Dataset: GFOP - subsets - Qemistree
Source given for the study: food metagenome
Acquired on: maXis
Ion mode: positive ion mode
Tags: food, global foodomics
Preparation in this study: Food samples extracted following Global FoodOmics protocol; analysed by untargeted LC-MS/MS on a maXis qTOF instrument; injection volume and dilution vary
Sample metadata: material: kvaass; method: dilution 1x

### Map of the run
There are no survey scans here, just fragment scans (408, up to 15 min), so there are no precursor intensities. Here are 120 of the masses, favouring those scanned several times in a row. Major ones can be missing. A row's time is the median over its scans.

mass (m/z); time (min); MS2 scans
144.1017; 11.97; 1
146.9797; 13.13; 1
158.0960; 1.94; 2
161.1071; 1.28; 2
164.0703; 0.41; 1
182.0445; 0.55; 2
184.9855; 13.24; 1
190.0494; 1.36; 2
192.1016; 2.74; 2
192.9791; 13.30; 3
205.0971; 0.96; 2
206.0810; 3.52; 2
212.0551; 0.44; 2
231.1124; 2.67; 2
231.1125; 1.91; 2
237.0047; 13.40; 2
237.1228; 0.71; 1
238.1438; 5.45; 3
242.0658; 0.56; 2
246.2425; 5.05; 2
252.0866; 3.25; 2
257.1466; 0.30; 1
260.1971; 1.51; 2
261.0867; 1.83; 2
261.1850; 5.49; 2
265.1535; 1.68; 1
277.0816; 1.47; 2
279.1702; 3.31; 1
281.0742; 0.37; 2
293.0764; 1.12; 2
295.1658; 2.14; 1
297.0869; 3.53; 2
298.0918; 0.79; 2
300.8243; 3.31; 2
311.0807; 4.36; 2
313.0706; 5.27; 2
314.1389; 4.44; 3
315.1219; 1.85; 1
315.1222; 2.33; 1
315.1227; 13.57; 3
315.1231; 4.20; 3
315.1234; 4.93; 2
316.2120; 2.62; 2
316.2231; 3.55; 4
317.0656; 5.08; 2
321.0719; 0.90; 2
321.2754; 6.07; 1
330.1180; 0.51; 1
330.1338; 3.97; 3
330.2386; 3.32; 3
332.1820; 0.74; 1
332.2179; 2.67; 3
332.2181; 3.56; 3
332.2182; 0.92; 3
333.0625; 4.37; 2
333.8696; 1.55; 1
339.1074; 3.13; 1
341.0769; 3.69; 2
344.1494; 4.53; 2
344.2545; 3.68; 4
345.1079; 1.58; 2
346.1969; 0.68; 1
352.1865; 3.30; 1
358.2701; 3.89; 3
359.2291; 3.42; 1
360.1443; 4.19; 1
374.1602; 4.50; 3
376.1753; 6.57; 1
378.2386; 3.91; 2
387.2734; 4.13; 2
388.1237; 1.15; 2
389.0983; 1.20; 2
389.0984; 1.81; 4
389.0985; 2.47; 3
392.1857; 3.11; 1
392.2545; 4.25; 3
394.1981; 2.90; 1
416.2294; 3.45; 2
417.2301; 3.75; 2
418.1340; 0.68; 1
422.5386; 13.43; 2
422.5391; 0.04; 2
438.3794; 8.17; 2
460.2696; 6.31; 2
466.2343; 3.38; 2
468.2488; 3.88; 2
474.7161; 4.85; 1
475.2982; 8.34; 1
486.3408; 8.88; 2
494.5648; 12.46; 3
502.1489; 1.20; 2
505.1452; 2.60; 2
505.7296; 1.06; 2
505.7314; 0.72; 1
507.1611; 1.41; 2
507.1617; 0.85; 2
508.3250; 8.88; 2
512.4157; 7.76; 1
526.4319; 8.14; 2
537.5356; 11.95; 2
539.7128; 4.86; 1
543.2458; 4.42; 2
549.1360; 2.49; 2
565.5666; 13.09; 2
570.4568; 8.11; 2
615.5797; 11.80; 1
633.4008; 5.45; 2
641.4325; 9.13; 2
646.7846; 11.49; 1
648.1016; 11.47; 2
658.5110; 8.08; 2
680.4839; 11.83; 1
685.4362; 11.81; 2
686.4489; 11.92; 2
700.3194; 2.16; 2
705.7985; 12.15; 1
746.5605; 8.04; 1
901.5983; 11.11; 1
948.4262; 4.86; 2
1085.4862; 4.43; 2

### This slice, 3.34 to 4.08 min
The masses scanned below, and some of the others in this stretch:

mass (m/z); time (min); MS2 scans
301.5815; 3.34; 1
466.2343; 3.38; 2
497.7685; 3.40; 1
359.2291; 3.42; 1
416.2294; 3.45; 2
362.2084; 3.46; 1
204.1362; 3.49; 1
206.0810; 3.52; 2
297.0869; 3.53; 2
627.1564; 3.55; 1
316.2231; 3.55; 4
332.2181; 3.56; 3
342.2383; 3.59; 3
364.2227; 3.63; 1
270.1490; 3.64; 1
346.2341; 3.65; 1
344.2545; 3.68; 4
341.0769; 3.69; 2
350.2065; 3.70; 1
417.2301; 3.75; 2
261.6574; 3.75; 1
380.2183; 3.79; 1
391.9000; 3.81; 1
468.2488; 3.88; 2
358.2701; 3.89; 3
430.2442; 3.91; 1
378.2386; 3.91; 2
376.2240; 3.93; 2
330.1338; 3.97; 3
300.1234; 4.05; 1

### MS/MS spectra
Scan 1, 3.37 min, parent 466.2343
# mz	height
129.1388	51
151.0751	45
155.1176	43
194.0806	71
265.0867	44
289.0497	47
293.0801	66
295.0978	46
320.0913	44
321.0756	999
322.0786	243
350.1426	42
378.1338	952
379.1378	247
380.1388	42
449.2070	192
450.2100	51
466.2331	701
Likely formula C26H31N3O5 ([M+H]+, ion C26H32N3O5+). Estimated probability 0.95.
Peaks: 466.2331: C26H32N3O5+ (precursor); 449.2070: C26H29N2O5+ (NH3 lost); 378.1338: C22H20NO5+ (C4H12N2 lost); 321.0756: C19H13O5+; 320.0913: C19H14NO4+; 293.0801: C18H13O4+; 194.0806: C10H12NO3+; 155.1176: C8H15N2O+; 151.0751: C9H11O2+; 129.1388: C7H17N2+
Structure candidates for C26H31N3O5 [M+H]+, most likely first: COc1cc2ccc1Oc1cc(ccc1O)C=CC(=O)NCCCCNCCCNC(=O)C=C2 0.18; COc1cc2ccc1C=CC(=O)NCCCCNCCCNC(=O)C=Cc1ccc(O)c(c1)O2 0.16; not listed 0.66

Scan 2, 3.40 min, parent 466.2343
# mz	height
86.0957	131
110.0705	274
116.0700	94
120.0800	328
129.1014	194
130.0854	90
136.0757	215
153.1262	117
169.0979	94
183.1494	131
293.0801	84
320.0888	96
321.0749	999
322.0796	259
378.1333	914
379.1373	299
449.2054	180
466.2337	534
Likely formula C26H31N3O5 ([M+H]+, ion C26H32N3O5+). This scan alone may not settle the call. Estimated probability 0.89.
Peaks: 466.2337: C26H32N3O5+ (precursor); 449.2054: C26H29N2O5+ (NH3 lost); 378.1333: C22H20NO5+ (C4H12N2 lost); 321.0749: C19H13O5+; 293.0801: C18H13O4+; 183.1494: C10H19N2O+; 153.1262: C10H17O+; 136.0757: C8H10NO+; 130.0854: C6H12NO2+; 129.1014: C6H13N2O+; 120.0800: C8H10N+; 116.0700: C5H10NO2+; 110.0705: C5H8N3+; 86.0957: C5H12N+
Structure candidates for C26H31N3O5 [M+H]+, most likely first: COc1cc2ccc1Oc1cc(ccc1O)C=CC(=O)NCCCCNCCCNC(=O)C=C2 0.15; COc1cc2ccc1C=CC(=O)NCCCCNCCCNC(=O)C=Cc1ccc(O)c(c1)O2 0.13; not listed 0.72

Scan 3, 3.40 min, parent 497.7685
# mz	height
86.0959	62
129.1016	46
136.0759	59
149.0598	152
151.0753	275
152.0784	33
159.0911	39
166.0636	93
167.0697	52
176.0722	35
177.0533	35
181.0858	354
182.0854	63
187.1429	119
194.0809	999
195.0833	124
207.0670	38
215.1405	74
Small ions: 151.0753 C9H11O2+, 136.0759 C8H10NO+, 86.0959 C5H12N+.

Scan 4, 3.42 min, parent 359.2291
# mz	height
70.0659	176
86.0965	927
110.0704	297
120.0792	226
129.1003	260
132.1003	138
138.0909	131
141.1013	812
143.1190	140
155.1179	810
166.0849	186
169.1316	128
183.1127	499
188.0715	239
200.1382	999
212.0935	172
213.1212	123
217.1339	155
Tentatively Asn-Ile-Leu, CCC(C)C(NC(=O)C(N)CC(N)=O)C(=O)NC(CC(C)C)C(=O)O or a related isomer (C16H30N4O5, [M+H]+). Estimated probability 0.52.
Peaks: 212.0935: C13H12N2O+•; 200.1382: C9H18N3O2+; 183.1127: C9H15N2O2+; 166.0849: C9H12NO2+; 155.1179: C8H15N2O+; 141.1013: C7H13N2O+; 138.0909: C8H12NO+; 110.0704: C5H8N3+; 86.0965: C5H12N+

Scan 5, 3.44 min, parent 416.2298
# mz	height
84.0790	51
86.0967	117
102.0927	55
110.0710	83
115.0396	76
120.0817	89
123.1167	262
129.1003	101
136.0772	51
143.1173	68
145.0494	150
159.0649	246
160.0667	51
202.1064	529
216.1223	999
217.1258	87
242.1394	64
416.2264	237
Small ions: 143.1173 C7H15N2O+, 123.1167 C9H15+, 110.0710 C5H8N3+, 86.0967 C5H12N+.

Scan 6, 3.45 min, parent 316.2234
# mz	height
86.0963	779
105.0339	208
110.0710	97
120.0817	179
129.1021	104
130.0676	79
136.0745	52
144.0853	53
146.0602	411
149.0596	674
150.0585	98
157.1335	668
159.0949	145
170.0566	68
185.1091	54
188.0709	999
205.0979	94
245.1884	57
Tentative composition C15H30N3O4+. Estimated probability 0.61.
Peaks: 157.1335: C8H17N2O+; 149.0596: C9H9O2+; 146.0602: C9H8NO+; 136.0745: C8H10NO+; 129.1021: C6H13N2O+; 110.0710: C5H8N3+; 105.0339: C7H5O+; 86.0963: C5H12N+

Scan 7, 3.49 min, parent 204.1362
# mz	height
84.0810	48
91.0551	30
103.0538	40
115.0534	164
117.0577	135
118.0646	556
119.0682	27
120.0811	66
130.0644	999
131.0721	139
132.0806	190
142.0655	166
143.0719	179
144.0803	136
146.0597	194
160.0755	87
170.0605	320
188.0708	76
Small ions: 144.0803 C10H10N+, 132.0806 C9H10N+, 130.0644 C9H8N+, 118.0646 C8H8N+, 115.0534 C9H7+.

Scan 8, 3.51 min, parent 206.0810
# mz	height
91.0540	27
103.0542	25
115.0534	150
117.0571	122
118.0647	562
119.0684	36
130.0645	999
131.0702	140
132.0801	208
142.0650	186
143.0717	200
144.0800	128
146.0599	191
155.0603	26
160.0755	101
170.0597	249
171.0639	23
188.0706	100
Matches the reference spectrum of Indolelactic acid. Formula C11H11NO3, ion [M+H]+, structure O=C(O)C(O)Cc1c[nH]c2ccccc12.
Peaks: 188.0706: C11H10NO2+ (H2O lost); 170.0597: C11H8NO+ (2 H2O lost); 160.0755: C10H10NO+ (CH2O2 lost); 146.0599: C9H8NO+ (C2H4O2 lost); 144.0800: C10H10N+ (CH2O3 lost); 143.0717: C10H9N+•; 142.0650: C10H8N+ (CH2O2 + H2O lost); 132.0801: C9H10N+ (piece *Cc1c[nH]c2ccccc12); 130.0645: C9H8N+ indolylmethyl (quinolinium); 118.0647: C8H8N+ (piece *c1c[nH]c2ccccc12); 117.0571: C8H7N+•; 115.0534: C9H7+ (C2H5NO3 lost); 103.0542: C8H7+; 91.0540: C7H7+

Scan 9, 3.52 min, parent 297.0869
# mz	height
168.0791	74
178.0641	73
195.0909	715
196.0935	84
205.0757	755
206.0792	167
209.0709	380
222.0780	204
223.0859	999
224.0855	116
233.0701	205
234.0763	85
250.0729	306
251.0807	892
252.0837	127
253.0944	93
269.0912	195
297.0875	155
Likely formula C16H12N2O4 ([M+H]+, ion C16H13N2O4+). Estimated probability 0.97.
Peaks: 297.0875: C16H13N2O4+ (precursor); 269.0912: C15H13N2O3+ (CO lost); 251.0807: C15H11N2O2+ (CH2O2 lost); 250.0729: C15H10N2O2+•; 233.0701: C15H9N2O+ (CH2O2 + H2O lost); 223.0859: C14H11N2O+ (C2H2O3 lost); 222.0780: C14H10N2O+•; 209.0709: C13H9N2O+ (C3H4O3 lost); 205.0757: C14H9N2+ (C2H4O4 lost); 195.0909: C13H11N2+; 178.0641: C13H8N+
Structure candidates for C16H12N2O4 [M+H]+, most likely first: O=COC=Cc1ccnc(-c2cc(C=CC(=O)O)ccn2)c1 0.06; 7-(5,6-dihydroxy-1H-indol-2-yl)-1H-indole-5,6-diol, Oc1cc2cc(-c3c(O)c(O)cc4cc[nH]c34)[nH]c2cc1O 0.05; 4-(5,6-dihydroxy-1H-indol-2-yl)-1H-indole-5,6-diol, Oc1cc2cc(-c3c(O)c(O)cc4[nH]ccc34)[nH]c2cc1O 0.04; O=C(O)c1cc(C=Cn2ccc3cc(O)c(O)cc32)ccn1 (in silico) 0.04; 2-(5,6-dihydroxy-1H-indol-2-yl)-1H-indole-5,6-diol, Oc1cc2cc(-c3cc4cc(O)c(O)cc4[nH]3)[nH]c2cc1O 0.03; not listed 0.78

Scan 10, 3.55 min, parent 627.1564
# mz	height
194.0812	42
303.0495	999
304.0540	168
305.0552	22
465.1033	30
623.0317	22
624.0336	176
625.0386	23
Composition C27H31O17+; not identified further. Estimated probability 0.99.
Peaks: 303.0495: C15H11O7+
Structure candidates, most likely first: Delphinidin 3,5-diglucoside, OCC1OC(Oc2cc3c(OC4OC(CO)C(O)C(O)C4O)cc(O)cc3[o+]c2-c2cc(O)c(O)c(O)c2)C(O)C(O)C1O as [M]+ 0.18; q-Gal-glu, O=c1c(OC2OC(CO)C(O)C(O)C2O)c(-c2ccc(O)c(O)c2)oc2cc(OC3OC(CO)C(O)C(O)C3O)cc(O)c12 as [M+H]+ 0.08; not listed 0.74

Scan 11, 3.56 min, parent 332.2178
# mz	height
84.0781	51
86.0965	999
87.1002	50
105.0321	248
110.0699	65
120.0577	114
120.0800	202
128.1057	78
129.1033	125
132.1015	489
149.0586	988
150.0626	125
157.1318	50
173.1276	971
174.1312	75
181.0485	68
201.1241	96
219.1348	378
Likely formula C15H29N3O5 ([M+H]+, ion C15H30N3O5+). Estimated probability 0.95. Likely class: Carboxylic acids and derivatives.
Peaks: 181.0485: C9H9O4+; 173.1276: C8H17N2O2+; 149.0586: C9H9O2+; 132.1015: C6H14NO2+; 128.1057: C7H14NO+; 120.0800: C8H10N+; 110.0699: C5H8N3+; 105.0321: C5H3N3+•; 86.0965: C5H12N+
Structure candidates for C15H29N3O5 [M+H]+, most likely first: Ser-Leu-Leu, CC(C)CC(NC(=O)C(CC(C)C)NC(=O)C(N)CO)C(=O)O 0.15; Ser-Ile-Leu, CCC(C)C(NC(=O)C(N)CO)C(=O)NC(CC(C)C)C(=O)O 0.05; Ser-Leu-Ile, CCC(C)C(NC(=O)C(CC(C)C)NC(=O)C(N)CO)C(=O)O 0.04; Ser-Ile-Ile, CCC(C)C(NC(=O)C(NC(=O)C(N)CO)C(C)CC)C(=O)O 0.04; not listed 0.72

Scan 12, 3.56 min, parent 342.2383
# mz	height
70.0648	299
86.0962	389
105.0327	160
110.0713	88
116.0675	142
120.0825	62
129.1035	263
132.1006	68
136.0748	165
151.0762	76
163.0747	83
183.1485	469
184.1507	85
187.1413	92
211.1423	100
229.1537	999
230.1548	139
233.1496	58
Likely formula C17H31N3O4 ([M+H]+, ion C17H32N3O4+). Estimated probability 0.93.
Peaks: 233.1496: C10H21N2O4+; 229.1537: C11H21N2O3+; 183.1485: C10H19N2O+; 163.0747: C10H11O2+; 136.0748: C8H10NO+; 132.1006: C6H14NO2+; 110.0713: C5H8N3+; 105.0327: C7H5O+; 86.0962: C5H12N+; 70.0648: C4H8N+
Structure candidates for C17H31N3O4 [M+H]+, most likely first: diprotin A, CCC(C)C(N)C(=O)N1CCCC1C(=O)NC(C(=O)O)C(C)CC 0.13; Ile-Leu-Pro, CCC(C)C(N)C(=O)NC(CC(C)C)C(=O)N1CCCC1C(=O)O 0.05; Ile-Ile-Pro, CCC(C)C(N)C(=O)NC(C(=O)N1CCCC1C(=O)O)C(C)CC 0.04; not listed 0.78

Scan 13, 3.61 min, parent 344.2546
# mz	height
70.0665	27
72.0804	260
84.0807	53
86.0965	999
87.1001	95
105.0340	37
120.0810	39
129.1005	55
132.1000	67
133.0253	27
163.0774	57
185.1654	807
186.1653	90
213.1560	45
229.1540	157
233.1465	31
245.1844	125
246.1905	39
Likely formula C17H33N3O4 ([M+H]+, ion C17H34N3O4+). This scan alone may not settle the call. Estimated probability 0.89.
Peaks: 245.1844: C12H25N2O3+ (C5H9NO lost); 229.1540: C11H21N2O3+; 86.0965: C5H12N+; 84.0807: C5H10N+; 72.0804: C4H10N+

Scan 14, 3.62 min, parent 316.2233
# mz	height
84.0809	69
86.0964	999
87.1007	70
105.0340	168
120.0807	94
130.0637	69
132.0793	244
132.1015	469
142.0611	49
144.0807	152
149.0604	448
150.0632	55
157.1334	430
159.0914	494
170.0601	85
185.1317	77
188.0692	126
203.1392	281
Likely formula C15H29N3O4 ([M+H]+, ion C15H30N3O4+). Estimated probability 0.93.
Peaks: 203.1392: C9H19N2O3+; 185.1317: C14H17+; 170.0601: C11H8NO+; 159.0914: C10H11N2+; 157.1334: C8H17N2O+; 144.0807: C10H10N+; 142.0611: C5H8N3O2+; 132.1015: C6H14NO2+; 130.0637: C9H8N+; 120.0807: C8H10N+; 105.0340: C7H5O+; 86.0964: C5H12N+; 84.0809: C5H10N+
Structure candidates for C15H29N3O4 [M+H]+, most likely first: Leu-Ala-Leu, CC(C)CC(N)C(=O)NC(C)C(=O)NC(CC(C)C)C(=O)O 0.13; Leu-Ala-Ile, CCC(C)C(NC(=O)C(C)NC(=O)C(N)CC(C)C)C(=O)O 0.04; Ile-Ala-Leu, CCC(C)C(N)C(=O)NC(C)C(=O)NC(CC(C)C)C(=O)O 0.04; Ile-Ala-Ile, CCC(C)C(N)C(=O)NC(C)C(=O)NC(C(=O)O)C(C)CC 0.03; not listed 0.76

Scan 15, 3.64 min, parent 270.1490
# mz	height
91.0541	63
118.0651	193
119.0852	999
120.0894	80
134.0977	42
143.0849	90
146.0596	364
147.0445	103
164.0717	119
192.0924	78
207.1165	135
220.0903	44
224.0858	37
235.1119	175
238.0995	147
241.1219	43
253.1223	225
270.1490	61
Likely formula C17H19NO2 ([M+H]+, ion C17H20NO2+). Estimated probability 0.94. Likely class: Tetrahydroisoquinolines.
Peaks: 270.1490: C17H20NO2+ (precursor); 253.1223: C17H17O2+ (NH3 lost); 241.1219: C16H17O2+ (CH3N lost); 235.1119: C17H15O+ (H2O + NH3 lost); 207.1165: C16H15+ (CH5NO2 lost); 147.0445: C9H7O2+; 146.0596: C9H8NO+; 143.0849: C11H11+; 119.0852: C9H11+; 118.0651: C8H8N+; 91.0541: C7H7+

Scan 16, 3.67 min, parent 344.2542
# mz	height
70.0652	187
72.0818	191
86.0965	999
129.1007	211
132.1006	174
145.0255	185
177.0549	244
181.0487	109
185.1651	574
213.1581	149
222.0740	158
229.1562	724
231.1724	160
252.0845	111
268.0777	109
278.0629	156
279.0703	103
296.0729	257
Tentative composition C17H34N3O4+. Estimated probability 0.84.
Peaks: 231.1724: C14H21N3+•; 229.1562: C14H19N3+•; 213.1581: C11H21N2O2+; 185.1651: C10H21N2O+; 181.0487: C9H9O4+; 177.0549: C10H9O3+; 132.1006: C6H14NO2+; 86.0965: C5H12N+; 70.0652: C4H8N+
Structure candidates for C17H33N3O4 [M+H]+, most likely first: Leu-Val-Leu, CC(C)CC(N)C(=O)NC(C(=O)NC(CC(C)C)C(=O)O)C(C)C 0.05; Ile-Val-Leu, CCC(C)C(N)C(=O)NC(C(=O)NC(CC(C)C)C(=O)O)C(C)C 0.04; Leu-Val-Ile, CCC(C)C(NC(=O)C(NC(=O)C(N)CC(C)C)C(C)C)C(=O)O 0.04; Ile-Val-Ile, CCC(C)C(N)C(=O)NC(C(=O)NC(C(=O)O)C(C)CC)C(C)C 0.04; not listed 0.83

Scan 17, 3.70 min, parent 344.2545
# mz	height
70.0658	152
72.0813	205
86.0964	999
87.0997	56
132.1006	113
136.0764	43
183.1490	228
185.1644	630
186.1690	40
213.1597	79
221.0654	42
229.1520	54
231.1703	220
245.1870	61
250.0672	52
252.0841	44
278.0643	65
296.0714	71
Likely formula C17H33N3O4 ([M+H]+, ion C17H34N3O4+). Estimated probability 0.90.
Peaks: 231.1703: C11H23N2O3+; 213.1597: C11H21N2O2+; 185.1644: C10H21N2O+; 183.1490: C10H19N2O+; 132.1006: C6H14NO2+; 86.0964: C5H12N+; 72.0813: C4H10N+; 70.0658: C4H8N+

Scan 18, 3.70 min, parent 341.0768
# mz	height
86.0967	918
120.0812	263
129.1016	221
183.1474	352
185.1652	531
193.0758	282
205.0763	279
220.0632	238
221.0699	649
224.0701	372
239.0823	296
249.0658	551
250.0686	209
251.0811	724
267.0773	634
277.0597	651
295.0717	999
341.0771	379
Likely formula C17H12N2O6 ([M+H]+, ion C17H13N2O6+).

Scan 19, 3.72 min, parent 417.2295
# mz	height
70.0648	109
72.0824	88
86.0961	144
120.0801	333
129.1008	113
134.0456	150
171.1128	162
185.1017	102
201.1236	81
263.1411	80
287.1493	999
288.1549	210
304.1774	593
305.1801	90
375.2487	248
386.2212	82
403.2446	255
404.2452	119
Small ions: 134.0456 C5H4N5+, 120.0801 C8H10N+, 86.0961 C5H12N+, 70.0648 C4H8N+.

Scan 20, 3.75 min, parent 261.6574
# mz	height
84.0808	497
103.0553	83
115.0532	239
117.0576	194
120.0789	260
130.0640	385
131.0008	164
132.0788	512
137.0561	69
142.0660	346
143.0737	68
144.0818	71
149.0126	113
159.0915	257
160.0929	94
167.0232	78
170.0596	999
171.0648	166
Unknown.

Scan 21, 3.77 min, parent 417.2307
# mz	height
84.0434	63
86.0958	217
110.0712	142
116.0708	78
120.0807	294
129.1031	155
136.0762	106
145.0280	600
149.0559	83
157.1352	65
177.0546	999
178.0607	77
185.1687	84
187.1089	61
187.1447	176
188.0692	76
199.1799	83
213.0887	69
Small ions: 120.0807 C8H10N+, 116.0708 C5H10NO2+, 86.0958 C5H12N+, 84.0434 C4H6NO+.

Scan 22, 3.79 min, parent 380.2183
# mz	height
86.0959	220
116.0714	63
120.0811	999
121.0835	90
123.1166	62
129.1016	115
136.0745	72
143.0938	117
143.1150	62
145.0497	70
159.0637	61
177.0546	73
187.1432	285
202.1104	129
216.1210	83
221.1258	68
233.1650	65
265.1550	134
Tentative composition C19H30N3O5+. This scan alone may not settle the call. Estimated probability 0.73.
Peaks: 233.1650: C14H21N2O+; 187.1432: C9H19N2O2+; 177.0546: C10H9O3+; 159.0637: C7H11O4+; 145.0497: C6H9O4+; 136.0745: C8H10NO+; 129.1016: C6H13N2O+; 123.1166: C9H15+; 120.0811: C8H10N+; 86.0959: C5H12N+

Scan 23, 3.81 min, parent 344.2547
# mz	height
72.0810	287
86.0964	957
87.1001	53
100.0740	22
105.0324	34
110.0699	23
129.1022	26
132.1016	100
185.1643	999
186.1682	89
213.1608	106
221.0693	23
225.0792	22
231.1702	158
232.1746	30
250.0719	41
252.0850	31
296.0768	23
Likely formula C17H33N3O4 ([M+H]+, ion C17H34N3O4+). Estimated probability 0.97. Likely class: Polypeptides.
Peaks: 231.1702: C11H23N2O3+; 185.1643: C10H21N2O+; 132.1016: C6H14NO2+; 86.0964: C5H12N+; 72.0810: C4H10N+
Structure candidates for C17H33N3O4 [M+H]+, most likely first: Val-Ile-Ile, CCC(C)C(NC(=O)C(NC(=O)C(N)C(C)C)C(C)CC)C(=O)O 0.06; Val-Ile-Leu, CCC(C)C(NC(=O)C(N)C(C)C)C(=O)NC(CC(C)C)C(=O)O 0.04; Val-Leu-Ile, CCC(C)C(NC(=O)C(CC(C)C)NC(=O)C(N)C(C)C)C(=O)O 0.03; not listed 0.87

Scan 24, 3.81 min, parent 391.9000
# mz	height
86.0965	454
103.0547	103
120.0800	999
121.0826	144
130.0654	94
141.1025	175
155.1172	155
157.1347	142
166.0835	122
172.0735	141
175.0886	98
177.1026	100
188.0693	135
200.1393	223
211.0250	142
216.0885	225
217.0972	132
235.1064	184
Small ions: 155.1172 C8H15N2O+, 141.1025 C7H13N2O+, 130.0654 C9H8N+, 120.0800 C8H10N+, 86.0965 C5H12N+.

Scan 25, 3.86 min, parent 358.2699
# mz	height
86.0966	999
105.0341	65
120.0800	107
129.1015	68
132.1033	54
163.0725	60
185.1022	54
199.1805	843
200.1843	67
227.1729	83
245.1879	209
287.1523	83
Likely formula C18H35N3O4 ([M+H]+, ion C18H36N3O4+). Estimated probability 0.96.
Peaks: 245.1879: C15H23N3+•; 199.1805: C11H23N2O+; 129.1015: C6H13N2O+; 120.0800: C8H10N+; 105.0341: C7H5O+; 86.0966: C5H12N+
Structure candidates for C18H35N3O4 [M+H]+, most likely first: Leu-leu-leu, CC(C)CC(N)C(=O)NC(CC(C)C)C(=O)NC(CC(C)C)C(=O)O 0.15; Ile-Ile-Ile, CCC(C)C(N)C(=O)NC(C(=O)NC(C(=O)O)C(C)CC)C(C)CC 0.04; not listed 0.81

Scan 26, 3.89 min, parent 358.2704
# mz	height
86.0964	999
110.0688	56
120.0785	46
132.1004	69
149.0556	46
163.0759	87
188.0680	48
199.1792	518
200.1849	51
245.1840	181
Likely formula C18H35N3O4 ([M+H]+, ion C18H36N3O4+). Estimated probability 0.96.
Peaks: 199.1792: C11H23N2O+; 149.0556: C4H9N2O4+; 86.0964: C5H12N+
Structure candidates for C18H35N3O4 [M+H]+, most likely first: Leu-leu-leu, CC(C)CC(N)C(=O)NC(CC(C)C)C(=O)NC(CC(C)C)C(=O)O 0.15; Ile-Ile-Ile, CCC(C)C(N)C(=O)NC(C(=O)NC(C(=O)O)C(C)CC)C(C)CC 0.04; not listed 0.81

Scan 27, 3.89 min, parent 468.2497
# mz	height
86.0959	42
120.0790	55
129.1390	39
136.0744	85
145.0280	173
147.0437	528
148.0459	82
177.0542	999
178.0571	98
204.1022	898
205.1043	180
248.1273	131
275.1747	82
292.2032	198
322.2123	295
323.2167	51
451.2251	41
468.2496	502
Tentatively COc1cc(C=CC(=O)NCCCCN(CCCN)C(=O)C=Cc2ccc(O)cc2)ccc1O or a related isomer (C26H33N3O5, [M+H]+). Estimated probability 0.53. Likely class: Cinnamic acids and derivatives.
Peaks: 468.2496: C26H34N3O5+ (precursor); 322.2123: C17H28N3O3+; 292.2032: C18H28O3+•; 275.1747: C16H23N2O2+; 248.1273: C14H18NO3+; 204.1022: C12H14NO2+; 177.0542: C10H9O3+; 147.0437: C9H7O2+; 145.0280: C9H5O2+; 136.0744: C8H10NO+; 86.0959: C5H12N+
Structure candidates for C26H33N3O5 [M+H]+, most likely first: COc1cc(C=CC(=O)NCCCCN(CCCN)C(=O)C=Cc2ccc(O)cc2)ccc1O 0.12; COc1cc(C=CC(=O)NCCCCNCCCNC(=O)C=Cc2ccc(O)cc2)ccc1O 0.11; COc1cc(C=CC(=O)N(CCCCN)CCCNC(=O)C=Cc2ccc(O)cc2)ccc1O 0.10; COc1cc(C=CC(=O)NCCCNCCCCNC(=O)C=Cc2ccc(O)cc2)ccc1O 0.05; not listed 0.62

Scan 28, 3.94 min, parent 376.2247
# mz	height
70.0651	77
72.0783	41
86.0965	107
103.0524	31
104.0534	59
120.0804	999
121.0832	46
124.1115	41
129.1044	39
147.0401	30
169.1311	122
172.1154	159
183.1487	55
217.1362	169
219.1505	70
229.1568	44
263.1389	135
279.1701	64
Small ions: 120.0804 C8H10N+, 86.0965 C5H12N+, 70.0651 C4H8N+.

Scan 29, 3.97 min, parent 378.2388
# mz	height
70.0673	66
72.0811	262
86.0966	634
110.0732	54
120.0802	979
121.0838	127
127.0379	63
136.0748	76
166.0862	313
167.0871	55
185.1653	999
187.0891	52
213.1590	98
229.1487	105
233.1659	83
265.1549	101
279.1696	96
Composition C20H32N3O4+; not identified further. Estimated probability 1.00.
Peaks: 279.1696: C15H23N2O3+ (C5H9NO lost); 265.1549: C14H21N2O3+; 213.1590: C11H21N2O2+; 166.0862: C9H12NO2+; 136.0748: C8H10NO+; 127.0379: C6H7O3+; 120.0802: C8H10N+; 86.0966: C5H12N+; 72.0811: C4H10N+

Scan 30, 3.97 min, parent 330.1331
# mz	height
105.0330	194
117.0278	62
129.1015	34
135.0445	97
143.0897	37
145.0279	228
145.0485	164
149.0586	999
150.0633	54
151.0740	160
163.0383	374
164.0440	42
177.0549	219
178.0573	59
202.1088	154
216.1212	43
Composition C18H20NO5+; not identified further. Estimated probability 1.00.
Peaks: 177.0549: C10H9O3+; 163.0383: C9H7O3+; 151.0740: C9H11O2+; 149.0586: C9H9O2+; 145.0485: C6H9O4+; 145.0279: C9H5O2+; 135.0445: C8H7O2+; 105.0330: C7H5O+

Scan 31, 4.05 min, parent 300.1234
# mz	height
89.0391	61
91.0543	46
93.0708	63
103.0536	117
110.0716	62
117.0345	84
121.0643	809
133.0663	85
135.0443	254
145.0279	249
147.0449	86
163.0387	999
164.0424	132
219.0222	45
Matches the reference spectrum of n-trans-caffeoyltyramine. Formula C17H17NO4, ion [M+H]+, structure C(CNC(=O)C=Cc1ccc(O)c(O)c1)c1ccc(O)cc1.
Peaks: 163.0387: C9H7O3+ caffeoyl acylium; 145.0279: C9H5O2+; 135.0443: C8H7O2+ (piece *C=Cc1ccc(O)c(O)c1); 121.0643: C8H9O+ (piece *CCc1ccc(O)cc1); 103.0536: C8H7+; 91.0543: C7H7+ benzyl/tropylium; 89.0391: C7H5+

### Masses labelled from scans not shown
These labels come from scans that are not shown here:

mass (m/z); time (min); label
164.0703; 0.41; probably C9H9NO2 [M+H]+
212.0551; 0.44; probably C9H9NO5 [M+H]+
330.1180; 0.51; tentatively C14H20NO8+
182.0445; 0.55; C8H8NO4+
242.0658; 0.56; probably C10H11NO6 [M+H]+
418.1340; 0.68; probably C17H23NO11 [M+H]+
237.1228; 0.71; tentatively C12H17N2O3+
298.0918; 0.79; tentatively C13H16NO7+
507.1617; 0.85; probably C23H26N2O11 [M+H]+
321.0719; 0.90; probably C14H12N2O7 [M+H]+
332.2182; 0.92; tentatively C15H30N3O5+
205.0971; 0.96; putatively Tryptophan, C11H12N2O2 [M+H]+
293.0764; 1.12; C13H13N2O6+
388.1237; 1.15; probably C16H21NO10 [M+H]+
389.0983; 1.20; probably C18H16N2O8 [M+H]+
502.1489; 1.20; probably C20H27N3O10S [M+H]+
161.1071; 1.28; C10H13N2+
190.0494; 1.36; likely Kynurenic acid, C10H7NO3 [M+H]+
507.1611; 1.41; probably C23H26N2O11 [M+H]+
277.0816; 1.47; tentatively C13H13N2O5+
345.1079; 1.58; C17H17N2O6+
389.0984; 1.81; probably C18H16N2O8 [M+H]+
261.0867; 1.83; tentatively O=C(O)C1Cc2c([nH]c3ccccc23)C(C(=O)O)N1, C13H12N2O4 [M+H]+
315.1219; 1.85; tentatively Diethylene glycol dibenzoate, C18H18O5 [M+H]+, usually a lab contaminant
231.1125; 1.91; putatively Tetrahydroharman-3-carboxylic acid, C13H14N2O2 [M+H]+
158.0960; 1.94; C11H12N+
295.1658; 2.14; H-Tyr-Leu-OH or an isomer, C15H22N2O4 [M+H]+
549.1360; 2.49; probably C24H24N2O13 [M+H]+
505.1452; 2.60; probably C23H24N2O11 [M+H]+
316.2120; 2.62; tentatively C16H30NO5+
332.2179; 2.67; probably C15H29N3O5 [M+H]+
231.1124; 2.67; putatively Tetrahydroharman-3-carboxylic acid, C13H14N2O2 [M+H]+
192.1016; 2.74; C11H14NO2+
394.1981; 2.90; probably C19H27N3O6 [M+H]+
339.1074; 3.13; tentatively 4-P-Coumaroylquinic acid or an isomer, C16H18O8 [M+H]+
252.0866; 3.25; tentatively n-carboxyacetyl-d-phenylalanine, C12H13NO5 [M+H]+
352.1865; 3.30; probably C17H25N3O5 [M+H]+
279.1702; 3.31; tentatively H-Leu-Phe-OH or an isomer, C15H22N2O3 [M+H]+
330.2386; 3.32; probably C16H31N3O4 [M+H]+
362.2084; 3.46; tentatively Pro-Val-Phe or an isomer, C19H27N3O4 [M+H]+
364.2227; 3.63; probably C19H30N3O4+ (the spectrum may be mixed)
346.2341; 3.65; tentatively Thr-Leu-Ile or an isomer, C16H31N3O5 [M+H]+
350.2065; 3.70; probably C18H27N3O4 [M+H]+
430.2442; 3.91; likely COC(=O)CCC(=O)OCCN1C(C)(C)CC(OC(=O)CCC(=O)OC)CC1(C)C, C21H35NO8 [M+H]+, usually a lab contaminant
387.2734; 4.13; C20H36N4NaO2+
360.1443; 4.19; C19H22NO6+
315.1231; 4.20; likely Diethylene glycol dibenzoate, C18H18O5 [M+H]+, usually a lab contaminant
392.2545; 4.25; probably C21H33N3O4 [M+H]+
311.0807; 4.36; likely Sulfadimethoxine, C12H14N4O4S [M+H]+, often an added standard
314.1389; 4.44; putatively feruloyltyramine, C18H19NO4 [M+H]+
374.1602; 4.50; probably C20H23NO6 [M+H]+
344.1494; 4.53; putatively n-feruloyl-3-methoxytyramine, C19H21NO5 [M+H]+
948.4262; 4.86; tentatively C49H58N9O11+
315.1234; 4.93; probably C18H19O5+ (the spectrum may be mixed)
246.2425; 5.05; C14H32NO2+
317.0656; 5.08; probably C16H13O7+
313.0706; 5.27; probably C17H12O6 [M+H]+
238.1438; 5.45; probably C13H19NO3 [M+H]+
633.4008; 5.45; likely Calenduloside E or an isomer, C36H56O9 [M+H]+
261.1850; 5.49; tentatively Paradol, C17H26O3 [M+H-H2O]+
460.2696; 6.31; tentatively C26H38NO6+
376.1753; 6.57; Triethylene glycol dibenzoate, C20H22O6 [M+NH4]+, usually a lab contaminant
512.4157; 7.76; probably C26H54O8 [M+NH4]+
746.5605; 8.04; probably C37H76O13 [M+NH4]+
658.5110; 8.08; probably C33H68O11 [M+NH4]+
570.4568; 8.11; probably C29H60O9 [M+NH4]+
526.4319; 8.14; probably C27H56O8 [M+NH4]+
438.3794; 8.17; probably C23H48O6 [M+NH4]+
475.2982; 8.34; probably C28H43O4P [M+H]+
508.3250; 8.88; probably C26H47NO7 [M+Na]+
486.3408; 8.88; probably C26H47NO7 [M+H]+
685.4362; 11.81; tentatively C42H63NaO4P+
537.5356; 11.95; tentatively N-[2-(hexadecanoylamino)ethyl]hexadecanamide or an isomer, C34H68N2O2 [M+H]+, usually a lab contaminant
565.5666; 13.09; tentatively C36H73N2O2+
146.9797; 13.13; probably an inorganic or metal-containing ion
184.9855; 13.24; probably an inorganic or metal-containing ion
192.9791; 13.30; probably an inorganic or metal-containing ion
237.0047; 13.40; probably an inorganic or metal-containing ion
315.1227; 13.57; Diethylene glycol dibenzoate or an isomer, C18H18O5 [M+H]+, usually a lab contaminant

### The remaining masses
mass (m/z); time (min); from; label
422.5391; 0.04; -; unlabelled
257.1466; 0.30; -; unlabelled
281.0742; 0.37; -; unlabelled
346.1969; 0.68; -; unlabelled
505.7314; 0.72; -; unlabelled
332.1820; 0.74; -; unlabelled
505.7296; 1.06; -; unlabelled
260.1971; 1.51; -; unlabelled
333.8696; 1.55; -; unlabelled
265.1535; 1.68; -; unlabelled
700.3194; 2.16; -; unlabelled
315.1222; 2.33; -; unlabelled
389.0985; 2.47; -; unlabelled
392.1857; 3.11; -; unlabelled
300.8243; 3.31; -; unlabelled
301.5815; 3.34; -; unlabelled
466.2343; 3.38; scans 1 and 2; probably C26H31N3O5 [M+H]+
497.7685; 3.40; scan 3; unlabelled
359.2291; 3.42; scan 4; tentatively Asn-Ile-Leu or an isomer, C16H30N4O5 [M+H]+
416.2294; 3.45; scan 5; unlabelled
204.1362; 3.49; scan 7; unlabelled
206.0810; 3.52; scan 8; putatively Indolelactic acid, C11H11NO3 [M+H]+
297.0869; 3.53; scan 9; probably C16H12N2O4 [M+H]+
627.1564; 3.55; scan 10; C27H31O17+
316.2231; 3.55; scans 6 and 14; probably C15H29N3O4 [M+H]+
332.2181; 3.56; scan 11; probably C15H29N3O5 [M+H]+
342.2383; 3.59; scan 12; probably C17H31N3O4 [M+H]+
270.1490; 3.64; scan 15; probably C17H19NO2 [M+H]+
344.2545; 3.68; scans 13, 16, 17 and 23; probably C17H33N3O4 [M+H]+
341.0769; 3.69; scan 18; probably C17H12N2O6 [M+H]+
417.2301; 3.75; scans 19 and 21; unlabelled
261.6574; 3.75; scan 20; unlabelled
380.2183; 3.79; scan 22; tentatively C19H30N3O5+
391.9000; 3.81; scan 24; unlabelled
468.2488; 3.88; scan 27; tentatively COc1cc(C=CC(=O)NCCCCN(CCCN)C(=O)C=Cc2ccc(O)cc2)ccc1O or an isomer, C26H33N3O5 [M+H]+
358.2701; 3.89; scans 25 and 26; probably C18H35N3O4 [M+H]+
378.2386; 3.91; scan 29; C20H32N3O4+
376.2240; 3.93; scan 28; unlabelled
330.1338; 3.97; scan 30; C18H20NO5+
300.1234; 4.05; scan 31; putatively n-trans-caffeoyltyramine, C17H17NO4 [M+H]+
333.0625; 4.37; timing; probably [M+Na]+ of the molecule that gives 311.0807 (likely Sulfadimethoxine), often an added standard
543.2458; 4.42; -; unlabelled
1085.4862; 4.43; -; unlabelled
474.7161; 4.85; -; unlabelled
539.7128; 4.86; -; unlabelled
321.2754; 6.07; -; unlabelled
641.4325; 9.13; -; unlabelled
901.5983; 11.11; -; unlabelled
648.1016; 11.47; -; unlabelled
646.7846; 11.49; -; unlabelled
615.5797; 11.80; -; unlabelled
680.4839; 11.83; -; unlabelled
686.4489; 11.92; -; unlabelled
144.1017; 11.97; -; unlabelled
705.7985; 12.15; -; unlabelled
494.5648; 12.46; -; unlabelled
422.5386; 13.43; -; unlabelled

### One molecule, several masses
- At 4.36 min, 2 masses probably come from one molecule, likely Sulfadimethoxine (C12H14N4O4S), often an added standard: 311.0807 [M+H]+ and 333.0625 [M+Na]+.